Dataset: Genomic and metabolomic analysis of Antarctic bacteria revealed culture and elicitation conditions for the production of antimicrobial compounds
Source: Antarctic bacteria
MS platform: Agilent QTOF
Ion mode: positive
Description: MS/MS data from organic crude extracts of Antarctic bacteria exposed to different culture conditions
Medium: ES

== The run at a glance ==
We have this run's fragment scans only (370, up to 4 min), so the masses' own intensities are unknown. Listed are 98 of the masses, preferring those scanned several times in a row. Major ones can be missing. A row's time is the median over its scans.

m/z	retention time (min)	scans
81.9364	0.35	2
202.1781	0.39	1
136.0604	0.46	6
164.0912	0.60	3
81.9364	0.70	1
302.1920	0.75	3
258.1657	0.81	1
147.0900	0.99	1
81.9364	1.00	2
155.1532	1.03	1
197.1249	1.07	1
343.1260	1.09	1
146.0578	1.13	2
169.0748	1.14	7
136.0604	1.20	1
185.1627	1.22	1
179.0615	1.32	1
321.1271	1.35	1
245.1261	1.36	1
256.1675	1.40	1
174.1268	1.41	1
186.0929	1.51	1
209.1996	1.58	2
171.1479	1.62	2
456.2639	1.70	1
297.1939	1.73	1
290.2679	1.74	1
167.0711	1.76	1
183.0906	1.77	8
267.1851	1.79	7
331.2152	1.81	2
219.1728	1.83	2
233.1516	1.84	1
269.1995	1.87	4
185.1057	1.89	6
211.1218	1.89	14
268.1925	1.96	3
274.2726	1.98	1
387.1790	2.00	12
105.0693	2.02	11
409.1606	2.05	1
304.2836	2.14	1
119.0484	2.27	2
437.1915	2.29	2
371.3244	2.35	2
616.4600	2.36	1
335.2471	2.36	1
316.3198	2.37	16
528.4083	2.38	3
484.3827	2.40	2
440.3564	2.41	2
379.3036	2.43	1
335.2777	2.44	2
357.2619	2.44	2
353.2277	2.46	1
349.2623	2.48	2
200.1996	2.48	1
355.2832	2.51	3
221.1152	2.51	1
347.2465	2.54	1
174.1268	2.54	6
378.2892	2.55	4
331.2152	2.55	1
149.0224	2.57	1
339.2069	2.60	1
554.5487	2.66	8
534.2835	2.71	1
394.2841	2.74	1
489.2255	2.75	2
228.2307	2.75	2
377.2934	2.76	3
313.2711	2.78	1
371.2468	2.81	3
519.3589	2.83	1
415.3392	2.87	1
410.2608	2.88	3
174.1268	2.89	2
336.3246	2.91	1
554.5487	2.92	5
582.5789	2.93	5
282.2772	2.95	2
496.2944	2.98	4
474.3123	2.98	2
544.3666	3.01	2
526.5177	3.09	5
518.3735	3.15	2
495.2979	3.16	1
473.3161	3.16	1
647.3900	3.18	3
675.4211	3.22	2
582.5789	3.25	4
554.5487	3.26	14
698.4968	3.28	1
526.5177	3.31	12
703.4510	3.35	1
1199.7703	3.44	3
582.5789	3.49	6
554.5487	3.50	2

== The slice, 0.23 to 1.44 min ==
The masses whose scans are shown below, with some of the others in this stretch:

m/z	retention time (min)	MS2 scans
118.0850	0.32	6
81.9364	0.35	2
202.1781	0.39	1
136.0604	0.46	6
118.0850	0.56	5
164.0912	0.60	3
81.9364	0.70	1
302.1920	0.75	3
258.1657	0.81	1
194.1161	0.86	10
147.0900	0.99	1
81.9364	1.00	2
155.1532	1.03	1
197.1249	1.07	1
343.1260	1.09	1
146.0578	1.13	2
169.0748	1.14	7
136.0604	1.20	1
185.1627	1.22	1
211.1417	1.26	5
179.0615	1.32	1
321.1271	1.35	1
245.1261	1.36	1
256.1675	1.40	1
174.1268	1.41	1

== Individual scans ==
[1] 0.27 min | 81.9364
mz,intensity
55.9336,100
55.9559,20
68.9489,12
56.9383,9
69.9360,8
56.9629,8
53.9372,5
Reads as inorganic or metal-containing ion. Confidence 0.80.

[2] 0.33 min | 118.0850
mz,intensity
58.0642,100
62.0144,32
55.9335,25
The ion is C5H12NO2+. Confidence 0.93. Class: Carboxylic acids and derivatives.
Peaks:
  58.0642 = C3H8N+ loss of C2H4O2

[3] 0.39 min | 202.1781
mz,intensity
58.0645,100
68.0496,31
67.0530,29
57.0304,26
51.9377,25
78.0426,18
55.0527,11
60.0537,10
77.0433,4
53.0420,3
Likely formula C11H23NO2 ([M+H]+, ion C11H24NO2+). Confidence 0.74.
Peaks:
  68.0496 = C4H6N+
  67.0530 = C5H7+
  58.0645 = C3H8N+ loss of C8H16O2
  55.0527 = C4H7+ loss of C7H17NO2

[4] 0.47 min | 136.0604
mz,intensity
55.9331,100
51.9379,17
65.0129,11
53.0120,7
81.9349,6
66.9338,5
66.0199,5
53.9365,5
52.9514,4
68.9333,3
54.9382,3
Tentative composition C5H6N5+. Much of the strong signal is not assigned to this ion.

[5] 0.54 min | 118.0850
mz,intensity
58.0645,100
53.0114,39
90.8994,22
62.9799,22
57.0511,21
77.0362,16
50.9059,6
The ion is C5H12NO2+. Much of the strong signal is not assigned to this ion.

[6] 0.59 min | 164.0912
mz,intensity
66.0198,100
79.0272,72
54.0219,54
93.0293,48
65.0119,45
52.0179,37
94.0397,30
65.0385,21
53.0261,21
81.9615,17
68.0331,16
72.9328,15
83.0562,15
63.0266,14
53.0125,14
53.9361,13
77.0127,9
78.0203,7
Tentatively 6-dimethylaminopurine, CN(C)c1ncnc2nc[nH]c12 (C7H9N5, [M+H]+). Confidence 0.53.
Peaks:
  94.0397 = C4H4N3+ loss of C3H6N2
  79.0272 = C4H3N2+ loss of C3H7N3
  77.0127 = C4HN2+ loss of C3H9N3
  65.0119 = C3HN2+ loss of C4H9N3
  53.0125 = C2HN2+ loss of C5H9N3
  52.0179 = C3H2N+ loss of C4H8N4
Ranked candidates for C7H9N5 [M+H]+:
  6-dimethylaminopurine, CN(C)c1ncnc2nc[nH]c12 53%
  N,N-dimethylpurin-4-amine, CN(C)C12N=CN=CC1=NC=N2 5%
  something else 42%

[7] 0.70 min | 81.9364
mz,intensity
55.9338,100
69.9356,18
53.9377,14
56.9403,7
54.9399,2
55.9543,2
Reads as inorganic or metal-containing ion. Confidence 0.80.

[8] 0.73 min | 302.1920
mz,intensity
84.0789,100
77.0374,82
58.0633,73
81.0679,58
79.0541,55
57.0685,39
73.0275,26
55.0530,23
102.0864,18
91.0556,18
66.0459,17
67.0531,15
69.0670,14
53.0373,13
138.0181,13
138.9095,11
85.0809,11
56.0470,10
Likely formula C15H27NO5 ([M+H]+, ion C15H28NO5+). Confidence 0.78.
Peaks:
  138.0181 = C6H4NO3+
  84.0789 = C5H10N+
  79.0541 = C6H7+
  77.0374 = C6H5+
  73.0275 = C3H5O2+
  67.0531 = C5H7+
  58.0633 = C3H8N+
  57.0685 = C4H9+
  55.0530 = C4H7+
  53.0373 = C4H5+
Ranked candidates for C15H27NO5 [M+H]+:
  CC1(C)CC(OC(=O)CCC(=O)O)CC(C)(C)N1CCO 11%
  CC1(C)CC(O)CC(C)(C)N1CCOC(=O)CCC(=O)O 4%
  something else 85%

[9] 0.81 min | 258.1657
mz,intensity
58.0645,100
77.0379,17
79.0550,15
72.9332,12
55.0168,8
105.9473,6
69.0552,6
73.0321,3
Low-mass fragments fit 79.0550 C6H7+, 58.0645 C3H8N+, 55.0168 C3H3O+. Formula: undetermined. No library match.

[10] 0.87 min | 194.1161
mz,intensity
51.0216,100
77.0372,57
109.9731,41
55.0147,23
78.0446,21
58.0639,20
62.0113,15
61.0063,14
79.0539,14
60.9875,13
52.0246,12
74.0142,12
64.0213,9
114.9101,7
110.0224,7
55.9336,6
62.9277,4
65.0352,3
Likely formula C11H15NO2 ([M+H]+, ion C11H16NO2+). Confidence 0.88.
Peaks:
  110.0224 = C5H4NO2+ loss of C6H12
  79.0539 = C6H7+ loss of C5H9NO2
  77.0372 = C6H5+ loss of C5H11NO2
  58.0639 = C3H8N+ loss of C8H8O2
  51.0216 = C4H3+ loss of C7H13NO2
Ranked candidates for C11H15NO2 [M+H]+:
  3,4-Methylenedioxy-N-methylamphetamine (MDMA), CNC(C)Cc1ccc2c(c1)OCO2 13%
  1,3-Benzodioxolylbutanamine, CCC(N)Cc1ccc2c(c1)OCO2 7%
  something else 80%

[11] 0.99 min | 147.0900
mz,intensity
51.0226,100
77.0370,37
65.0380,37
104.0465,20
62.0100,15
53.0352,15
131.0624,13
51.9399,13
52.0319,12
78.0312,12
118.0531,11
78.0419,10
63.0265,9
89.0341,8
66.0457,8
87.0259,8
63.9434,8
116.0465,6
Likely formula C9H10N2 ([M+H]+, ion C9H11N2+). This scan alone may not settle the call. Confidence 0.93.
Peaks:
  77.0370 = C6H5+ loss of C3H6N2
  65.0380 = C5H5+ loss of C4H6N2
  51.0226 = C4H3+ loss of C5H8N2
Ranked candidates for C9H10N2 [M+H]+:
  Dimethylbenzimidazole, Cc1cc2nc[nH]c2cc1C 17%
  something else 83%

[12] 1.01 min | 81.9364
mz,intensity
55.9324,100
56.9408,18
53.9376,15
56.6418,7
Reads as inorganic or metal-containing ion. Confidence 0.80.

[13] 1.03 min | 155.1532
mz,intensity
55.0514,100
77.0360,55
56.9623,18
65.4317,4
The ion is C9H19N2+. This scan alone may not settle the call. Much of the strong signal is not assigned to this ion.

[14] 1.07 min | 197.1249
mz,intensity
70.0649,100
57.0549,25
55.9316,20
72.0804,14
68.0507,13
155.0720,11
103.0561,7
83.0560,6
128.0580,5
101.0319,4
Low-mass fragments fit 72.0804 C4H10N+, 70.0649 C4H8N+. Often a marker: 70.0649 (proline immonium); isomers are possible. Formula: undetermined. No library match.

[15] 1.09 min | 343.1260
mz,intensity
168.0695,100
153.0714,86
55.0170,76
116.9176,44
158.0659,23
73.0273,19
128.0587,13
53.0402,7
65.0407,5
Tentative composition C16H20N2NaO5+. Another ion of the same compound would help confirm this.

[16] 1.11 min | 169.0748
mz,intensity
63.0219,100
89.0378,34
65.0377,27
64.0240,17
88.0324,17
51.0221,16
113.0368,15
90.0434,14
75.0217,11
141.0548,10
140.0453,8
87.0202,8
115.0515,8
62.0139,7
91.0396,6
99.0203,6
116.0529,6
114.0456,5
Tentatively Norharman, c1ccc2c(c1)[nH]c1cnccc12 (C11H8N2, [M+H]+). Confidence 0.52.
Peaks:
  113.0368 = C9H5+ loss of C2H4N2
  89.0378 = C7H5+ loss of C4H4N2
  65.0377 = C5H5+ loss of C6H4N2
  63.0219 = C5H3+ loss of C6H6N2
  51.0221 = C4H3+ loss of C7H6N2
Ranked candidates for C11H8N2 [M+H]+:
  Norharman, c1ccc2c(c1)[nH]c1cnccc12 52%
  C1=Cc2c[nH]c3cccc(c23)C=N1 4%
  something else 44%

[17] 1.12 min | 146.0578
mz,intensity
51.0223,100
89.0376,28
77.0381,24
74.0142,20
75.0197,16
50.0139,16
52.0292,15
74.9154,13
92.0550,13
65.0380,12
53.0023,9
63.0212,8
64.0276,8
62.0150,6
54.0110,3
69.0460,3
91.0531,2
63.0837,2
The ion is C9H8NO+. Confidence 1.00.
Peaks:
  89.0376 = C7H5+ loss of C2H3NO
  77.0381 = C6H5+ loss of C3H3NO
  65.0380 = C5H5+ loss of C4H3NO
  63.0212 = C5H3+ loss of C4H5NO
  53.0023 = C3HO+ loss of C6H7N
  51.0223 = C4H3+ loss of C5H5NO

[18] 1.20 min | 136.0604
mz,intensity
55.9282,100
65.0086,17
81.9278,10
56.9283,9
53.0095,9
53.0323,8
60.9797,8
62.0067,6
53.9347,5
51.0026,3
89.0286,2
The ion is C5H6N5+. Much of the strong signal is not assigned to this ion.

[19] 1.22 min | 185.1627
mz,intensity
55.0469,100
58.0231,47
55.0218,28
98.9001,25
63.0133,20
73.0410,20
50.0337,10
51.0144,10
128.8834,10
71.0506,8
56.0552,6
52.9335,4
Tentative composition C10H21N2O+. This scan alone may not settle the call. Much of the strong signal is not assigned to this ion.

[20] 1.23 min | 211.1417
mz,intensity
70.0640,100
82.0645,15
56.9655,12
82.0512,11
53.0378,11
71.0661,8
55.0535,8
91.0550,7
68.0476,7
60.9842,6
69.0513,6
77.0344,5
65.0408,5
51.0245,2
Likely formula C11H18N2O2 ([M+H]+, ion C11H19N2O2+). Confidence 0.77.
Peaks:
  91.0550 = C7H7+ loss of C4H12N2O2
  82.0645 = C5H8N+ loss of C6H11NO2
  70.0640 = C4H8N+ loss of C7H11NO2
  55.0535 = C4H7+ loss of C7H12N2O2
  53.0378 = C4H5+ loss of C7H14N2O2
Ranked candidates for C11H18N2O2 [M+H]+:
  Cyclo(proline-leucine), CC(C)CC1NC(=O)C2CCCN2C1=O 12%
  something else 88%

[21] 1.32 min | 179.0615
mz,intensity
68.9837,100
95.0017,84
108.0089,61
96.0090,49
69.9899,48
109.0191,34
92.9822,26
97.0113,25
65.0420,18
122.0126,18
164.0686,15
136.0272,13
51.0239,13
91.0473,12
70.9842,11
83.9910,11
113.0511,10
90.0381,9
Tentative composition C9H11N2S+. This scan alone may not settle the call. Much of the strong signal is not assigned to this ion.

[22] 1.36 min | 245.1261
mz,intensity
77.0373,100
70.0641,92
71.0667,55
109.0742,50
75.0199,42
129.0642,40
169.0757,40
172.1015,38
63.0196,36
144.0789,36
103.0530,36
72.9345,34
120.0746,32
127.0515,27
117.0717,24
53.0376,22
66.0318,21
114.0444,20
Likely formula C14H16N2O2 ([M+H]+, ion C14H17N2O2+). This scan alone may not settle the call. Confidence 0.83.
Peaks:
  169.0757 = C11H9N2+ loss of C3H8O2
  144.0789 = C10H10N+ loss of C4H7NO2
  129.0642 = C5H9N2O2+ loss of C9H8
  109.0742 = C6H9N2+ loss of C8H8O2
  103.0530 = C8H7+ loss of C6H10N2O2
  77.0373 = C6H5+ loss of C8H12N2O2
  70.0641 = C4H8N+ loss of C10H9NO2
  53.0376 = C4H5+ loss of C10H12N2O2

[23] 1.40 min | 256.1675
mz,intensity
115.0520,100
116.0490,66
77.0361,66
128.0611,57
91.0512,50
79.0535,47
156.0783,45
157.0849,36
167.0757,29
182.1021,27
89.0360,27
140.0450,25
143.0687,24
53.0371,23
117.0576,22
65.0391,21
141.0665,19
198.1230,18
Tentative composition C17H22NO+. This scan alone may not settle the call. Much of the strong signal is not assigned to this ion.

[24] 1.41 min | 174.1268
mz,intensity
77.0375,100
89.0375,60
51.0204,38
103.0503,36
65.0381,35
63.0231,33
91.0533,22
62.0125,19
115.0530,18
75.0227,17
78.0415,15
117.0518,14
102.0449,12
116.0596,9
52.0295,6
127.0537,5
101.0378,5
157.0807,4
The ion is C12H16N+. Confidence 1.00.
Peaks:
  115.0530 = C9H7+ loss of C3H9N
  101.0378 = C8H5+ loss of C4H11N
  91.0533 = C7H7+ loss of C5H9N
  89.0375 = C7H5+ loss of C5H11N
  77.0375 = C6H5+ loss of C6H11N
  65.0381 = C5H5+ loss of C7H11N
  63.0231 = C5H3+ loss of C7H13N

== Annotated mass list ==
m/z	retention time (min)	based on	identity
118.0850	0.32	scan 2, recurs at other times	C5H12NO2+ (perhaps background, or a peak's tail)
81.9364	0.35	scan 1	probably an inorganic or metal-containing ion
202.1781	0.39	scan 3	probably C11H23NO2 [M+H]+
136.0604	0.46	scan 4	tentatively C5H6N5+ (the spectrum may be mixed)
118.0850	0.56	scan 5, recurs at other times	probably C5H12NO2+ (the spectrum may be mixed) (perhaps background, or a peak's tail)
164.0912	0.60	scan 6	tentatively 6-dimethylaminopurine, C7H9N5 [M+H]+
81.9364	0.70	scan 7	probably an inorganic or metal-containing ion
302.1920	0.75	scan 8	probably C15H27NO5 [M+H]+
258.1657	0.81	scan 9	no label
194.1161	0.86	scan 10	probably C11H15NO2 [M+H]+
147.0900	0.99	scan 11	probably C9H10N2 [M+H]+
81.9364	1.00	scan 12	probably an inorganic or metal-containing ion
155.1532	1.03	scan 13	probably C9H19N2+ (the spectrum may be mixed)
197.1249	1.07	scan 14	no label
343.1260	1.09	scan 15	tentatively C16H20N2NaO5+
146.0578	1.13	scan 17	C9H8NO+
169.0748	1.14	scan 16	tentatively Norharman, C11H8N2 [M+H]+
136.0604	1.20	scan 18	probably C5H6N5+ (the spectrum may be mixed)
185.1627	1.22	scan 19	tentatively C10H21N2O+ (the spectrum may be mixed)
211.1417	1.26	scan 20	probably C11H18N2O2 [M+H]+
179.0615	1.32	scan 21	tentatively C9H11N2S+ (the spectrum may be mixed)
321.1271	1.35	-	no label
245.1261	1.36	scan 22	probably C14H16N2O2 [M+H]+
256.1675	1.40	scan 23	tentatively C17H22NO+ (the spectrum may be mixed)
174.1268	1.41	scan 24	C12H16N+